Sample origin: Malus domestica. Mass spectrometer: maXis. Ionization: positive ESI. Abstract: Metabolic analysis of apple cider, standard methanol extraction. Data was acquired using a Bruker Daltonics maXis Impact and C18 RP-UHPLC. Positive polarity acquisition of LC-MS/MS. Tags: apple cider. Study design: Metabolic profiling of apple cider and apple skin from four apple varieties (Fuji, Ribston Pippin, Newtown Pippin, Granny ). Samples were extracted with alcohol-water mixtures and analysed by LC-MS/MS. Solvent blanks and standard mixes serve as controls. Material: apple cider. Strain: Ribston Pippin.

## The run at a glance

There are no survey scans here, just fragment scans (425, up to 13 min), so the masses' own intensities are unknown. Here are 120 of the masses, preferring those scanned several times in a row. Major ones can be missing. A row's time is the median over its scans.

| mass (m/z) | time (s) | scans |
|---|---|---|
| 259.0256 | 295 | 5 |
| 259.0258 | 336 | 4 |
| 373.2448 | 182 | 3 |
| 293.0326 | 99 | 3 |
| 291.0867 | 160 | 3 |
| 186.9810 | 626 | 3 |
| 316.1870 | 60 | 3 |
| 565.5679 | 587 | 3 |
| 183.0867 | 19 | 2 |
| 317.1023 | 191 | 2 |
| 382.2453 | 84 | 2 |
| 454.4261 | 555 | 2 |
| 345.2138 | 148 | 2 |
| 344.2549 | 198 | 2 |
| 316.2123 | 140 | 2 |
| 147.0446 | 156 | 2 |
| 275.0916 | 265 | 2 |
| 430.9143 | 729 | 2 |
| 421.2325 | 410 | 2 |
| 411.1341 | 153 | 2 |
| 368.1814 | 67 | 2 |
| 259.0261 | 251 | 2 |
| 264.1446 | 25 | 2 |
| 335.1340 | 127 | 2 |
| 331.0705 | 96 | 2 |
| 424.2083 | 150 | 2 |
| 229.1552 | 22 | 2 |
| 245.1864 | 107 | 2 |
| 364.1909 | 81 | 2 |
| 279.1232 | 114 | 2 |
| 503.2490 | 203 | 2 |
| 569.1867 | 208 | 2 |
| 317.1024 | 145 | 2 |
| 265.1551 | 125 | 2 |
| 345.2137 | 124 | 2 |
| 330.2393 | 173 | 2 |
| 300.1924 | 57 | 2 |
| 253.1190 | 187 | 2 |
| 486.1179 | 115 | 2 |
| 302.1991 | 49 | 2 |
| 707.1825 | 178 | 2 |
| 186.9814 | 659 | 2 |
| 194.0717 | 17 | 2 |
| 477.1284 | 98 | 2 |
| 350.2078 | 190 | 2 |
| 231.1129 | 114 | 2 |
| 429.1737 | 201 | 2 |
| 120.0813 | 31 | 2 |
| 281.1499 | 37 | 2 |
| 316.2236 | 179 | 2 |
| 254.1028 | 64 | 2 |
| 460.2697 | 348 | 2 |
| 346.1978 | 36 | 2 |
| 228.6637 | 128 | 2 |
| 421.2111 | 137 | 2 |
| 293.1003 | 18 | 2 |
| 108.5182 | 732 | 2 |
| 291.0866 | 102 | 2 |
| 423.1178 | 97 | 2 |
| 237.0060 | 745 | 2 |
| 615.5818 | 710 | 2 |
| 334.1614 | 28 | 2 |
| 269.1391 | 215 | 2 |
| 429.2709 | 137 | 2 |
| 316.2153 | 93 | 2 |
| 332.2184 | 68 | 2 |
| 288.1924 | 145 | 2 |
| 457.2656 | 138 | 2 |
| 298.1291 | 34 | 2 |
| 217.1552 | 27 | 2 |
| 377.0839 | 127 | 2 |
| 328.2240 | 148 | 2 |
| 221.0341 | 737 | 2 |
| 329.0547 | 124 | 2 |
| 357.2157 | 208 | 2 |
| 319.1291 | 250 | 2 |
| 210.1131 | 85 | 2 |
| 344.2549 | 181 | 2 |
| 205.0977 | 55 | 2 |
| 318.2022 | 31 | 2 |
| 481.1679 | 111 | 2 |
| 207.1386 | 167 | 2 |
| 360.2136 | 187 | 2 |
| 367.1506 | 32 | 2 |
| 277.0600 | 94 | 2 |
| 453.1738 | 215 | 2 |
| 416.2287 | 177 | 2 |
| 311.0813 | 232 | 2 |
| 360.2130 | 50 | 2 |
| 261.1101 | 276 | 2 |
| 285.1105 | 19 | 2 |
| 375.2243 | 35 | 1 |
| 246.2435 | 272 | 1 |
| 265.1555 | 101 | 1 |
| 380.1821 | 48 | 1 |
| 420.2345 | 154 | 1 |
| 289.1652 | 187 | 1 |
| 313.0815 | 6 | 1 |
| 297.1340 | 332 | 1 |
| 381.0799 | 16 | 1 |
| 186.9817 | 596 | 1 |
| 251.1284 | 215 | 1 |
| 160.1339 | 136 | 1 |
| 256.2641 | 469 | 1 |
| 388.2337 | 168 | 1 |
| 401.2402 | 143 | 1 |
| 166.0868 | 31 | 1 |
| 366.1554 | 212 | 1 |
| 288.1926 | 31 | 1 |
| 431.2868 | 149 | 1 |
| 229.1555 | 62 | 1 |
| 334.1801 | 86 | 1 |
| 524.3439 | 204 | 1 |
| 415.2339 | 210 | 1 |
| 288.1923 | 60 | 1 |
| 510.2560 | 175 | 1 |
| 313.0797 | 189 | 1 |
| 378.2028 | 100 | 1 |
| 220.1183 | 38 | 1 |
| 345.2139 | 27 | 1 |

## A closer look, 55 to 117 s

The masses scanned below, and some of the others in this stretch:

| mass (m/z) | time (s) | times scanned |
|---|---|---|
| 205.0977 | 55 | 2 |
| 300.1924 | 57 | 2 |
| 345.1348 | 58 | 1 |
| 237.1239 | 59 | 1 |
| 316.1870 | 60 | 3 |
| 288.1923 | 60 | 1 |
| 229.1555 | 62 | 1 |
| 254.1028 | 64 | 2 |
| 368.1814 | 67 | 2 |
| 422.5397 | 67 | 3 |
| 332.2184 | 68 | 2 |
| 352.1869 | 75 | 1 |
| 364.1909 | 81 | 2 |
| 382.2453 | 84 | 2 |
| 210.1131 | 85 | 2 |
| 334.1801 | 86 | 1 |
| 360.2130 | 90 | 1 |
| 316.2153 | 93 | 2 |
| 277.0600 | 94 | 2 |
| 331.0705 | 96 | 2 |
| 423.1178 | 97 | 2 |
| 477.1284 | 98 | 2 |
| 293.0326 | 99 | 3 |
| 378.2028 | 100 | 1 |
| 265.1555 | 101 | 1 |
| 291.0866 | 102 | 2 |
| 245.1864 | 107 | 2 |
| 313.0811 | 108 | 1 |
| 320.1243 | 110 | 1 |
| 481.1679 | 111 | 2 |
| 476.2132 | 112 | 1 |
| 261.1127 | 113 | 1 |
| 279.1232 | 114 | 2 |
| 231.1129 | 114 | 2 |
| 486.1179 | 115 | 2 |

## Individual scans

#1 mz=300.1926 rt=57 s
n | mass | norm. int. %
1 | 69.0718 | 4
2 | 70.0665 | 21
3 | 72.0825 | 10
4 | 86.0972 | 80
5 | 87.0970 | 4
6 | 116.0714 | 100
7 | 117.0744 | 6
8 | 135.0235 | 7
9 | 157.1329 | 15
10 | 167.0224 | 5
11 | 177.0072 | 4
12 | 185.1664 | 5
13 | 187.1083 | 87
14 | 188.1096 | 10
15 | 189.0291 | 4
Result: C14H26N3O4+; most likely C14H25N3O4 as [M+H]+. No structure assigned. Class: Carboxylic acids and derivatives.
Assigned peaks: 86.0972 C5H12N+ | 116.0714 C5H10NO2+ | 185.1664 C10H21N2O+ | 187.1083 C8H15N2O3+
Candidates for C14H25N3O4 [M+H]+, with the chance of each: Ala-Ile-Pro, CCC(C)C(NC(=O)C(C)N)C(=O)N1CCCC1C(=O)O, p=0.50 | Ala-Leu-Pro, CC(C)CC(NC(=O)C(C)N)C(=O)N1CCCC1C(=O)O, p=0.04 | Leu-Ala-Pro, CC(C)CC(N)C(=O)NC(C)C(=O)N1CCCC1C(=O)O, p=0.03 | not listed, p=0.43

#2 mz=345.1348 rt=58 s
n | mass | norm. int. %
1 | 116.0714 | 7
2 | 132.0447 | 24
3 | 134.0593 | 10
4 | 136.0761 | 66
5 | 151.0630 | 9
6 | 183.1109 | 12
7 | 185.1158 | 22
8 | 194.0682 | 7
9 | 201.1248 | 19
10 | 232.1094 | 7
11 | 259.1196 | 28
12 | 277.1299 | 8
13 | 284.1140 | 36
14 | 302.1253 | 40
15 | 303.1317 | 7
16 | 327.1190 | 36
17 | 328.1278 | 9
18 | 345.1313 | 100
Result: Likely metal adduct ion.

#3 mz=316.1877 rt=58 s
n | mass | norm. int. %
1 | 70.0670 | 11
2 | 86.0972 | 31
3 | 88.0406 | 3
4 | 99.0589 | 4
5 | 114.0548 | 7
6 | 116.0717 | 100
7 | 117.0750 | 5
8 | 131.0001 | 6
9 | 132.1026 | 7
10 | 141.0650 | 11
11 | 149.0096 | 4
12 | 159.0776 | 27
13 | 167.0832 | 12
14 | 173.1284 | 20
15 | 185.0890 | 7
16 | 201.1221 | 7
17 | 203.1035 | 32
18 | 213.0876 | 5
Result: [M+H]+ of C14H25N3O5; a weak lead is Leu-Ser-Pro, CC(C)CC(N)C(=O)NC(CO)C(=O)N1CCCC1C(=O)O or something close to it.
Assigned peaks: 86.0972 C5H12N+ | 114.0548 C5H8NO2+ | 116.0717 C5H10NO2+ | 132.1026 C6H14NO2+ | 159.0776 C6H11N2O3+ | 173.1284 C8H17N2O2+ | 203.1035 C8H15N2O4+ | 213.0876 C9H13N2O4+
Candidates for C14H25N3O5 [M+H]+, with the chance of each: Leu-Ser-Pro, CC(C)CC(N)C(=O)NC(CO)C(=O)N1CCCC1C(=O)O, p=0.24 | Ile-Ser-Pro, CCC(C)C(N)C(=O)NC(CO)C(=O)N1CCCC1C(=O)O, p=0.09 | not listed, p=0.67

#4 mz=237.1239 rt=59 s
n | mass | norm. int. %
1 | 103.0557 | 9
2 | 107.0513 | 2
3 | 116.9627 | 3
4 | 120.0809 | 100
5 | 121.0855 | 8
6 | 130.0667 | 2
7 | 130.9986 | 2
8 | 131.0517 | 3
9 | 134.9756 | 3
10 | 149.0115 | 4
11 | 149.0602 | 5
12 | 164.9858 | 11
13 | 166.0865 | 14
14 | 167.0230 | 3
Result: C12H17N2O3+; most likely C12H16N2O3 as [M+H]+. No structure assigned. Class: Carboxylic acids and derivatives.
Assigned peaks: 120.0809 C8H10N+ | 149.0602 C9H9O2+ | 166.0865 C9H12NO2+
Candidates for C12H16N2O3 [M+H]+, with the chance of each: 2-(ethylcarbamoylamino)-3-phenylpropanoic acid, CCNC(=O)NC(Cc1ccccc1)C(=O)O, p=0.14 | Ala-phe, CC(N)C(=O)NC(Cc1ccccc1)C(=O)O, p=0.11 | beta-Ala-Phe, NCCC(=O)NC(Cc1ccccc1)C(=O)O, p=0.05 | not listed, p=0.70

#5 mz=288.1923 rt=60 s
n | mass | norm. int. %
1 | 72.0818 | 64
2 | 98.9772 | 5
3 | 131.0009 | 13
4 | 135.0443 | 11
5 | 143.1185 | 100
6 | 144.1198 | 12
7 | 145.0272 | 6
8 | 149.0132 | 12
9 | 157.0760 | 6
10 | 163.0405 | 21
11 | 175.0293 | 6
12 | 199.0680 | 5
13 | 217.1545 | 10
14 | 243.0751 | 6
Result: C13H26N3O4+; most likely C13H25N3O4 as [M+H]+. No structure assigned.
Assigned peaks: 72.0818 C4H10N+ | 135.0443 C8H7O2+ | 143.1185 C7H15N2O+ | 157.0760 C10H9N2+ | 217.1545 C10H21N2O3+
Candidates for C13H25N3O4 [M+H]+, with the chance of each: Ala-Val-Val, CC(N)C(=O)NC(C(=O)NC(C(=O)O)C(C)C)C(C)C, p=0.35 | Gly-Ile-Val, CCC(C)C(NC(=O)CN)C(=O)NC(C(=O)O)C(C)C, p=0.06 | Val-Ala-Val, CC(NC(=O)C(N)C(C)C)C(=O)NC(C(=O)O)C(C)C, p=0.06 | not listed, p=0.53

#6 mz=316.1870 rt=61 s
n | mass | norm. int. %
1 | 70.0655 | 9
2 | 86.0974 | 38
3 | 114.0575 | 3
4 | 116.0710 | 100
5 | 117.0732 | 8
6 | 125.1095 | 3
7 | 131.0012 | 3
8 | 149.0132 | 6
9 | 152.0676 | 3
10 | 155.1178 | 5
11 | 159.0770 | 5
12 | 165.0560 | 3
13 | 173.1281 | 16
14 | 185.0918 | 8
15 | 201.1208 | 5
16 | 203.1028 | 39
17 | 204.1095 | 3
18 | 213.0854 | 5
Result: [M+H]+ of C14H25N3O5; a weak lead is Leu-Ser-Pro, CC(C)CC(N)C(=O)NC(CO)C(=O)N1CCCC1C(=O)O or something close to it.
Assigned peaks: 70.0655 C4H8N+ | 86.0974 C5H12N+ | 116.0710 C5H10NO2+ | 155.1178 C8H15N2O+ | 159.0770 C6H11N2O3+ | 173.1281 C8H17N2O2+ | 185.0918 C8H13N2O3+ | 203.1028 C8H15N2O4+
Candidates for C14H25N3O5 [M+H]+, with the chance of each: Leu-Ser-Pro, CC(C)CC(N)C(=O)NC(CO)C(=O)N1CCCC1C(=O)O, p=0.24 | Ile-Ser-Pro, CCC(C)C(N)C(=O)NC(CO)C(=O)N1CCCC1C(=O)O, p=0.09 | not listed, p=0.67

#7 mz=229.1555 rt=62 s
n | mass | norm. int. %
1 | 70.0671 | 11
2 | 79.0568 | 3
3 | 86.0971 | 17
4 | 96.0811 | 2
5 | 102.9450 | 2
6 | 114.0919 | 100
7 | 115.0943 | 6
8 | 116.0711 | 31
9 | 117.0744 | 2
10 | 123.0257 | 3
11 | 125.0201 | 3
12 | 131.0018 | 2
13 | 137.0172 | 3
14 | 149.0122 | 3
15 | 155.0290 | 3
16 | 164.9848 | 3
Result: C11H21N2O3+; most likely C11H20N2O3 as [M+H]+. No structure assigned. Class: Carboxylic acids and derivatives. This scan alone may not settle the call.
Assigned peaks: 86.0971 C5H12N+ | 114.0919 C6H12NO+ | 116.0711 C5H10NO2+

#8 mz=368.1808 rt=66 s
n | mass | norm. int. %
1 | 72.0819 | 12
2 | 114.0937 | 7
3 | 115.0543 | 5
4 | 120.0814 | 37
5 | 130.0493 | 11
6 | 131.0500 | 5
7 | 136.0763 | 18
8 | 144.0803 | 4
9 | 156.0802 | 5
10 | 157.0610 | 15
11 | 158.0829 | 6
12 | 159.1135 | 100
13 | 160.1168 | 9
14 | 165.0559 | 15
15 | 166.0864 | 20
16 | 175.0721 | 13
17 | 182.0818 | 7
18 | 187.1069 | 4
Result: Ion formula probably C17H26N3O6+.
Assigned peaks: 72.0819 C4H10N+ | 115.0543 C9H7+ | 120.0814 C8H10N+ | 136.0763 C8H10NO+ | 144.0803 C10H10N+ | 157.0610 C6H9N2O3+ | 159.1135 C7H15N2O2+ | 165.0559 C9H9O3+ | 166.0864 C9H12NO2+ | 175.0721 C6H11N2O4+ | 182.0818 C9H12NO3+

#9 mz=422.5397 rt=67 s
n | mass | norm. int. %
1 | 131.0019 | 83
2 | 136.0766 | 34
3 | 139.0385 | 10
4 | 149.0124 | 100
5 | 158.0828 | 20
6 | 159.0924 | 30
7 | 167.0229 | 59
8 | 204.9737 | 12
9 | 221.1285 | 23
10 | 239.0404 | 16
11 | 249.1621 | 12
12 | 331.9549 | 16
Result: Fragments with one fitting formula: 159.0924 C10H11N2+, 136.0766 C8H10NO+. Possible markers: 159.0924 (tryptophan immonium), 136.0766 (tyrosine immonium). No confident formula. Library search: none.

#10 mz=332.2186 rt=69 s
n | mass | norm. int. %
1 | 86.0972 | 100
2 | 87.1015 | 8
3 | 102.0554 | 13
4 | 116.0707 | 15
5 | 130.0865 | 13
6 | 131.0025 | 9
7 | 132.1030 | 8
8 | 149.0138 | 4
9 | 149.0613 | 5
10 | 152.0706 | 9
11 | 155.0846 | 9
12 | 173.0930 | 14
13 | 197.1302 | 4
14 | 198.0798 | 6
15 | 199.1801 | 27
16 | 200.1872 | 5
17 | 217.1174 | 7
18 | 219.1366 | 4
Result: Ion formula probably C15H30N3O5+.
Assigned peaks: 86.0972 C5H12N+ | 102.0554 C4H8NO2+ | 116.0707 C5H10NO2+ | 130.0865 C6H12NO2+ | 132.1030 C6H14NO2+ | 152.0706 C8H10NO2+ | 173.0930 C7H13N2O3+ | 199.1801 C11H23N2O+

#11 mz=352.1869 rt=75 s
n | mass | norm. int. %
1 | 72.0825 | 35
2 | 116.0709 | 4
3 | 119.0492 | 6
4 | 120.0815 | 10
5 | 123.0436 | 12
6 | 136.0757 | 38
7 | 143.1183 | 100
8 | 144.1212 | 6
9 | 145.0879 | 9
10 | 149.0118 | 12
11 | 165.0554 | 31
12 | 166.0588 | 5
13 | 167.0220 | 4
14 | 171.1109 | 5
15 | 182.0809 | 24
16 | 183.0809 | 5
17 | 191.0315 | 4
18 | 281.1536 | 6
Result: C17H26N3O5+; most likely C17H25N3O5 as [M+H]+. No structure assigned. Class: Polypeptides.
Assigned peaks: 116.0709 C5H10NO2+ | 119.0492 C8H7O+ | 120.0815 C8H10N+ | 123.0436 C7H7O2+ | 136.0757 C8H10NO+ | 143.1183 C7H15N2O+ | 165.0554 C9H9O3+ | 182.0809 C9H12NO3+ | 183.0809 C13H11O+
Candidates for C17H25N3O5 [M+H]+, with the chance of each: Ala-Val-Tyr, CC(N)C(=O)NC(C(=O)NC(Cc1ccc(O)cc1)C(=O)O)C(C)C, p=0.51 | Val-Ala-Tyr, CC(NC(=O)C(N)C(C)C)C(=O)NC(Cc1ccc(O)cc1)C(=O)O, p=0.10 | Gly-Leu-Tyr, CC(C)CC(NC(=O)CN)C(=O)NC(Cc1ccc(O)cc1)C(=O)O, p=0.08 | not listed, p=0.31

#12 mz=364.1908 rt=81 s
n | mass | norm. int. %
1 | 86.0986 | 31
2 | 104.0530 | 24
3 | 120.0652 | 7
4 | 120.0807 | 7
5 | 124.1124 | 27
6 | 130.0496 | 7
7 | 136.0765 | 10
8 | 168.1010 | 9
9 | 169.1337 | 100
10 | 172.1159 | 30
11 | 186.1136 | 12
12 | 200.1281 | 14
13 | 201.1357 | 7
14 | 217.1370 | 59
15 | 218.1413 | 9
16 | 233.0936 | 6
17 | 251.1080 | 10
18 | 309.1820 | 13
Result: C15H30N3O5S+; most likely C15H29N3O5S as [M+H]+. No structure assigned.
Assigned peaks: 104.0530 C4H10NS+ | 120.0652 C4H10NO3+ | 120.0807 C8H10N+ | 124.1124 C8H14N+ | 130.0496 C5H8NO3+ | 136.0765 C8H10NO+ | 169.1337 C9H17N2O+ | 172.1159 C9H18NS+ | 186.1136 C9H16NO3+ | 200.1281 C10H18NO3+ | 217.1370 C10H21N2OS+ | 251.1080 C9H19N2O4S+
Candidates for C15H29N3O5S [M+H]+, with the chance of each: Leu-Met-Thr, CSCCC(NC(=O)C(N)CC(C)C)C(=O)NC(C(=O)O)C(C)O, p=0.06 | Ile-Met-Thr, CCC(C)C(N)C(=O)NC(CCSC)C(=O)NC(C(=O)O)C(C)O, p=0.04 | not listed, p=0.90

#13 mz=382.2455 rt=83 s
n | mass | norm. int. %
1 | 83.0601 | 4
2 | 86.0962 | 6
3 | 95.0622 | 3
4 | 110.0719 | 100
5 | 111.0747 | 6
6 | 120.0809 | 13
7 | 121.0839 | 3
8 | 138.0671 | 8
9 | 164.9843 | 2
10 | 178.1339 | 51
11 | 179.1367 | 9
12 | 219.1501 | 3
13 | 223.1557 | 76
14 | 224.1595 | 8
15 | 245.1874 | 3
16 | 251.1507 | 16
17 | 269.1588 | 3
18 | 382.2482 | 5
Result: C18H32N5O4+; most likely C18H31N5O4 as [M+H]+. No structure assigned.
Assigned peaks: 86.0962 C5H12N+ | 110.0719 C5H8N3+ | 120.0809 C8H10N+ | 138.0671 C6H8N3O+ | 178.1339 C10H16N3+ | 223.1557 C11H19N4O+ | 251.1507 C12H19N4O2+ | 382.2482 C18H32N5O4+ (precursor)
Candidates for C18H31N5O4 [M+H]+, with the chance of each: CC(C)CC(NC(=O)C(CC(C)C)NC(=O)C(N)Cc1cnc[nH]1)C(=O)O, p=0.16 | CCC(C)C(NC(=O)C(CC(C)C)NC(=O)C(N)Cc1cnc[nH]1)C(=O)O, p=0.08 | CCC(C)C(NC(=O)C(NC(=O)C(N)Cc1cnc[nH]1)C(C)CC)C(=O)O, p=0.08 | CCC(C)C(NC(=O)C(N)Cc1cnc[nH]1)C(=O)NC(CC(C)C)C(=O)O, p=0.06 | not listed, p=0.62

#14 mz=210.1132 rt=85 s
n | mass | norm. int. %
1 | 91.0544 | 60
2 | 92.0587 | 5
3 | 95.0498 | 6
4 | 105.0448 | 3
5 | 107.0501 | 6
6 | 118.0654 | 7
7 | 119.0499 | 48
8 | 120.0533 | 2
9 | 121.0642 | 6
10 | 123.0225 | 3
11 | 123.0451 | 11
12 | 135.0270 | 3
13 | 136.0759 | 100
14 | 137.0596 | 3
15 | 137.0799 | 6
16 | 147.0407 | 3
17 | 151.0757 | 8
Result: Tyrosine ethyl ester, CCOC(=O)C(N)Cc1ccc(O)cc1; C11H15NO3, [M+H]+. No standard was run. Class: Carboxylic acids and derivatives.
Assigned peaks: 91.0544 C7H7+ benzyl/tropylium | 95.0498 C6H7O+ (*c1ccc(O)cc1) | 107.0501 C7H7O+ hydroxybenzyl | 118.0654 C8H8N+ | 119.0499 C8H7O+ | 123.0451 C7H7O2+ | 136.0759 C8H10NO+ tyrosine immonium | 151.0757 C9H11O2+
Candidates for C11H15NO3 [M+H]+, with the chance of each: Tyrosine ethyl ester, CCOC(=O)C(N)Cc1ccc(O)cc1, p=0.93 | not listed, p=0.07

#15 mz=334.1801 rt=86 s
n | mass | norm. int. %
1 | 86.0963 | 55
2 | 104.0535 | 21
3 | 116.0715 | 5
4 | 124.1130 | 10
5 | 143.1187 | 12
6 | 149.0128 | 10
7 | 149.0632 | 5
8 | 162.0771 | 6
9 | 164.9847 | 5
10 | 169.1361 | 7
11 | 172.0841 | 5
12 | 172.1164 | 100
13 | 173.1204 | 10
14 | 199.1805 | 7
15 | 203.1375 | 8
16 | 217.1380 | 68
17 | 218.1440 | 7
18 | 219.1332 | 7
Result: C14H28N3O4S+; most likely C14H27N3O4S as [M+H]+. No structure assigned.
Assigned peaks: 86.0963 C5H12N+ | 104.0535 C4H10NS+ | 116.0715 C5H10NO2+ | 124.1130 C8H14N+ | 143.1187 C7H15N2O+ | 149.0632 C6H13O2S+ | 162.0771 C6H12NO4+ | 172.1164 C9H18NS+ | 199.1805 C11H23N2O+ | 217.1380 C10H21N2OS+
Candidates for C14H27N3O4S [M+H]+, with the chance of each: Met-Leu-Ala, CSCCC(N)C(=O)NC(CC(C)C)C(=O)NC(C)C(=O)O, p=0.08 | Met-Ile-Ala, CCC(C)C(NC(=O)C(N)CCSC)C(=O)NC(C)C(=O)O, p=0.05 | not listed, p=0.87

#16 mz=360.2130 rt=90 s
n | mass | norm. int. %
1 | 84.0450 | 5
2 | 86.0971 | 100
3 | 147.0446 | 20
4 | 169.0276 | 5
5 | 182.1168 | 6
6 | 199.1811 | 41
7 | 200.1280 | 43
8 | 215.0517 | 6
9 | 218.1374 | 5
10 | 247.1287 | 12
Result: C16H30N3O6+; most likely C16H29N3O6 as [M+H]+. No structure assigned.
Assigned peaks: 84.0450 C4H6NO+ | 86.0971 C5H12N+ | 147.0446 C9H7O2+ | 199.1811 C11H23N2O+ | 200.1280 C10H18NO3+ | 247.1287 C10H19N2O5+
Candidates for C16H29N3O6 [M+H]+, with the chance of each: Leu-Leu-Asp, CC(C)CC(N)C(=O)NC(CC(C)C)C(=O)NC(CC(=O)O)C(=O)O, p=0.16 | not listed, p=0.84

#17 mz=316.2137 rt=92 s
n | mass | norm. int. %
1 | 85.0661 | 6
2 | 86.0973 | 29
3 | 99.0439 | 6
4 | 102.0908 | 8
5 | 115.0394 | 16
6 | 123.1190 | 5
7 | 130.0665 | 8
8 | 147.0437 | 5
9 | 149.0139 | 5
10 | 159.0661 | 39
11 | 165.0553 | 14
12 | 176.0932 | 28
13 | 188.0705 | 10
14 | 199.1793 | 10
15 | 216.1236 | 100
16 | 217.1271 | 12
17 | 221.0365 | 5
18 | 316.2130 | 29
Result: [M+H]+ of C16H29NO5; best candidate, uncertain: COC(=O)CCC(=O)OCCN1C(C)(C)CC(O)CC1(C)C.
Assigned peaks: 86.0973 C5H12N+ | 99.0439 C5H7O2+ | 102.0908 C5H12NO+ | 115.0394 C5H7O3+ | 130.0665 C9H8N+ | 147.0437 C9H7O2+ | 159.0661 C7H11O4+ | 165.0553 C9H9O3+ | 176.0932 C7H14NO4+ | 216.1236 C10H18NO4+ | 316.2130 C16H30NO5+ (precursor)
Candidates for C16H29NO5 [M+H]+, with the chance of each: COC(=O)CCC(=O)OCCN1C(C)(C)CC(O)CC1(C)C, p=0.61 | C=C(CC(=O)OC)OOCCN1C(C)(C)CC(O)CC1(C)C, p=0.06 | COC(=O)CCC(=O)OCCN1C(C)(C)CCC(O)C1(C)C, p=0.03 | not listed, p=0.30

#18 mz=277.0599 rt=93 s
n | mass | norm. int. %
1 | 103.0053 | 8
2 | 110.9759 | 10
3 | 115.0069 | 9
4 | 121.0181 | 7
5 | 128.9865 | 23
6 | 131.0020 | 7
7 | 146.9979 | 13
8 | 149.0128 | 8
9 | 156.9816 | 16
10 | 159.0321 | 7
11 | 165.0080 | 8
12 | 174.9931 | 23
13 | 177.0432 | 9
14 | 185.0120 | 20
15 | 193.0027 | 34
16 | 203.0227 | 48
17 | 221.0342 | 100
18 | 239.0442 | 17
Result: Likely metal adduct ion.

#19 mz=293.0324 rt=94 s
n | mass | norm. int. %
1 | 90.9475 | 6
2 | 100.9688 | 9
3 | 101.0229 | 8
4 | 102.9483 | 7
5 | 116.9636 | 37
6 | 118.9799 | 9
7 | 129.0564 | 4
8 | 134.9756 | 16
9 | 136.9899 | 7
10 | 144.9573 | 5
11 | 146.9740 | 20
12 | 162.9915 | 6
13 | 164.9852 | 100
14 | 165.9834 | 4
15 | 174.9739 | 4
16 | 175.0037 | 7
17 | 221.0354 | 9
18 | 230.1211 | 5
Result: Probably not a sample metabolite as such: iron adduct ion, FeC9H17O7+.

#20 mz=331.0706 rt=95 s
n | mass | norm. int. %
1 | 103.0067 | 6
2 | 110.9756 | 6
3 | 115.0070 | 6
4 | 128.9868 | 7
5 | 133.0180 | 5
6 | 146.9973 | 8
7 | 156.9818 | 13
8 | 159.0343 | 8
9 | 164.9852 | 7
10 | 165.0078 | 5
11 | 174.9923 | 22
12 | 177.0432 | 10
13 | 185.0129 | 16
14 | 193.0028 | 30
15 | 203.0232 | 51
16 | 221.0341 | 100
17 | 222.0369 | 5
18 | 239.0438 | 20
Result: Likely metal adduct ion.

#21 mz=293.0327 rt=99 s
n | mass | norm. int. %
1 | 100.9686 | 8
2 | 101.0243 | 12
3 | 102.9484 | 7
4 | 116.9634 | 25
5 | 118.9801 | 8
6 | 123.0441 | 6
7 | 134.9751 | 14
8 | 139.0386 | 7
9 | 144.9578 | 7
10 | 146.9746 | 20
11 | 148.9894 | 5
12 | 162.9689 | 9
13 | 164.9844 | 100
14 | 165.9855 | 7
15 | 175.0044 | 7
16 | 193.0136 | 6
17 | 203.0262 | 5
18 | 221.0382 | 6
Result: Probably not a sample metabolite as such: iron adduct ion, FeC9H17O7+.

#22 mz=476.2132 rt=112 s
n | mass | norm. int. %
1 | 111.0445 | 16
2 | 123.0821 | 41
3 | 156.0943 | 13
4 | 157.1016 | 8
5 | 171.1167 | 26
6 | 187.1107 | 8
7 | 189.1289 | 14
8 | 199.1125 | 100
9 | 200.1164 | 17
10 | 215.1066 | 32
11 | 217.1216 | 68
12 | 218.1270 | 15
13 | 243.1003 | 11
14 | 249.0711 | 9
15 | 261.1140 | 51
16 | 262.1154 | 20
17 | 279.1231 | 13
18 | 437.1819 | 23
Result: C21H34NO11+; most likely C21H30O11 as [M+NH4]+. No structure assigned.
Assigned peaks: 111.0445 C6H7O2+ | 156.0943 C12H12+• | 157.1016 C12H13+ | 171.1167 C13H15+ | 189.1289 C13H17O+ | 199.1125 C14H15O+ | 215.1066 C14H15O2+ | 261.1140 C15H17O4+ | 279.1231 C15H19O5+
Candidates for C21H30O11 [M+NH4]+, with the chance of each: CC(C=CC1(O)C2(C)CC(OC3OC(CO)C(O)C(O)C3O)CC1(C)C(=O)O2)=CC(=O)O, p=0.20 | CC1C(OC2OC(CO)C(O)C(O)C2O)CCC2(C)C(O)c3ccoc3C(O)(C(=O)O)C12, p=0.15 | CC(C=CC1(O)C2(C)CC(OCC3OC(O)C(O)C(O)C3O)CC1(C)C(=O)O2)=CC(=O)O, p=0.14 | not listed, p=0.51

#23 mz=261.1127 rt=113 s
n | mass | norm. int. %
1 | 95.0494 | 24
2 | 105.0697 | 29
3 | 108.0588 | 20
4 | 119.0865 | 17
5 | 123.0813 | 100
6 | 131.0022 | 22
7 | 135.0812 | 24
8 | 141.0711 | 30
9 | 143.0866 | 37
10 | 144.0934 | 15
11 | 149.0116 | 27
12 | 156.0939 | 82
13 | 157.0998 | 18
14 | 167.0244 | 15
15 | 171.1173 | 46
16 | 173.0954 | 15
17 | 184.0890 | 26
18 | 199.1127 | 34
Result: The ion is C15H17O4+.
Assigned peaks: 95.0494 C6H7O+ | 105.0697 C8H9+ | 119.0865 C9H11+ | 123.0813 C8H11O+ | 135.0812 C9H11O+ | 141.0711 C11H9+ | 143.0866 C11H11+ | 144.0934 C11H12+• | 156.0939 C12H12+• | 171.1173 C13H15+ | 184.0890 C13H12O+• | 199.1127 C14H15O+

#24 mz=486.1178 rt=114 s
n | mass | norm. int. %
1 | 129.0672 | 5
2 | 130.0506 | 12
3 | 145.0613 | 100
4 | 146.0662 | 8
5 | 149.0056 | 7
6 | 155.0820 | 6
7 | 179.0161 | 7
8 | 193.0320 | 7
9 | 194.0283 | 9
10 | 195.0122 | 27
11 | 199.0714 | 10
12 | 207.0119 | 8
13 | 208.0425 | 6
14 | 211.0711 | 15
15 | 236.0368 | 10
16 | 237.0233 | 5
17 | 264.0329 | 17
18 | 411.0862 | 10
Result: C19H24N3O10S+; most likely C19H23N3O10S as [M+H]+. No structure assigned. Class: Carboxylic acids and derivatives.
Assigned peaks: 129.0672 C5H9N2O2+ | 130.0506 C5H8NO3+ | 145.0613 C5H9N2O3+ | 149.0056 C8H5OS+ | 155.0820 C7H11N2O2+ | 179.0161 C9H7O2S+ | 193.0320 C10H9O2S+ | 194.0283 C9H8NO2S+ | 195.0122 C9H7O3S+ | 199.0714 C8H11N2O4+ | 207.0119 C10H7O3S+ | 208.0425 C10H10NO2S+ | 211.0711 C9H11N2O4+ | 237.0233 C11H9O4S+ | 264.0329 C12H10NO4S+ | 411.0862 C17H19N2O8S+

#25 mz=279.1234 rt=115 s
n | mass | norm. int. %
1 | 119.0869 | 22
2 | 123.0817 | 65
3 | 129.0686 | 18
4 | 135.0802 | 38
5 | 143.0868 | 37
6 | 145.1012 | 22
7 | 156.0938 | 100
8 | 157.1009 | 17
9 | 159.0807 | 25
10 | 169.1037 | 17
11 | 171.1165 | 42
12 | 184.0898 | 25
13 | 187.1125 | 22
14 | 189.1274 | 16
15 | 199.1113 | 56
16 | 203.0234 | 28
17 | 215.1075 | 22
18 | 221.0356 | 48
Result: C15H19O5+; most likely C15H18O5 as [M+H]+. No structure assigned.
Assigned peaks: 119.0869 C9H11+ | 123.0817 C8H11O+ | 135.0802 C9H11O+ | 143.0868 C11H11+ | 145.1012 C11H13+ | 156.0938 C12H12+• | 157.1009 C12H13+ | 159.0807 C11H11O+ | 171.1165 C13H15+ | 184.0898 C13H12O+• | 187.1125 C13H15O+ | 189.1274 C13H17O+ | 215.1075 C14H15O2+

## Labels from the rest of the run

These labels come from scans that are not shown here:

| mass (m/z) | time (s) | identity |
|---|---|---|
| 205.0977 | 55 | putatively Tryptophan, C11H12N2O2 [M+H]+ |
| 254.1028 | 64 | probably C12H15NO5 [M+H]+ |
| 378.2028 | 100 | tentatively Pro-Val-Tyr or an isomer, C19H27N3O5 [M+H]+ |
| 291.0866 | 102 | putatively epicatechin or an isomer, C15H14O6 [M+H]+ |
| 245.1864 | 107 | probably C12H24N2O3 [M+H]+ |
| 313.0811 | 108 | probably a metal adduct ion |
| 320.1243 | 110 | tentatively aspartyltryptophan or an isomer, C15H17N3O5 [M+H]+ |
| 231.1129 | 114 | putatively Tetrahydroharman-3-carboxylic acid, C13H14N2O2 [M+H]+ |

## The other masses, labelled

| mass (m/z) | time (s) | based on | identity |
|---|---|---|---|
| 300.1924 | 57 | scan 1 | probably C14H25N3O4 [M+H]+ |
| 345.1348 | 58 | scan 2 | probably a metal adduct ion |
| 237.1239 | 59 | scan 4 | probably C12H16N2O3 [M+H]+ |
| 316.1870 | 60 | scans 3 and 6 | tentatively Leu-Ser-Pro or an isomer, C14H25N3O5 [M+H]+ |
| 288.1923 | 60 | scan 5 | probably C13H25N3O4 [M+H]+ |
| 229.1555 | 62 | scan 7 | probably C11H20N2O3 [M+H]+ |
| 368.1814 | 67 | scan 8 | tentatively C17H26N3O6+ |
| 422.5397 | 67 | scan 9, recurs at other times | no label (perhaps background, or a peak's tail) |
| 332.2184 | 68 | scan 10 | tentatively C15H30N3O5+ |
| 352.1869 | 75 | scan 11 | probably C17H25N3O5 [M+H]+ |
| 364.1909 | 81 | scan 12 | probably C15H29N3O5S [M+H]+ |
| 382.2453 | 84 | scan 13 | probably C18H31N5O4 [M+H]+ |
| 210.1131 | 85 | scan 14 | Tyrosine ethyl ester, C11H15NO3 [M+H]+ |
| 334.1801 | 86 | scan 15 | probably C14H27N3O4S [M+H]+ |
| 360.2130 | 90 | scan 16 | probably C16H29N3O6 [M+H]+ |
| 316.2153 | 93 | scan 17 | tentatively COC(=O)CCC(=O)OCCN1C(C)(C)CC(O)CC1(C)C, C16H29NO5 [M+H]+, usually a lab contaminant |
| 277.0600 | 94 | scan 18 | probably a metal adduct ion |
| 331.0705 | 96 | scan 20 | probably a metal adduct ion |
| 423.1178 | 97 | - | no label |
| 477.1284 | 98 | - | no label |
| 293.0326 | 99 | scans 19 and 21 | probably an iron adduct ion |
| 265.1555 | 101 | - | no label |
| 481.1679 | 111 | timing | probably [M+Na]+ of the molecule that gives 476.2132 (C21H30O11) |
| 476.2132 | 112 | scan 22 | probably C21H30O11 [M+NH4]+ |
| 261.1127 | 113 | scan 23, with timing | probably [M+H-H2O]+ of the molecule that gives 279.1232 (C15H18O5) |
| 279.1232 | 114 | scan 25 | probably C15H18O5 [M+H]+ |
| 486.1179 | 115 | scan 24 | probably C19H23N3O10S [M+H]+ |

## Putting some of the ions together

- At 112 s, 2 masses probably come from one molecule, C21H30O11: 476.2132 [M+NH4]+ and 481.1679 [M+Na]+.
- At 114 s, 2 masses probably come from one molecule, C15H18O5: 279.1232 [M+H]+ and 261.1127 [M+H-H2O]+.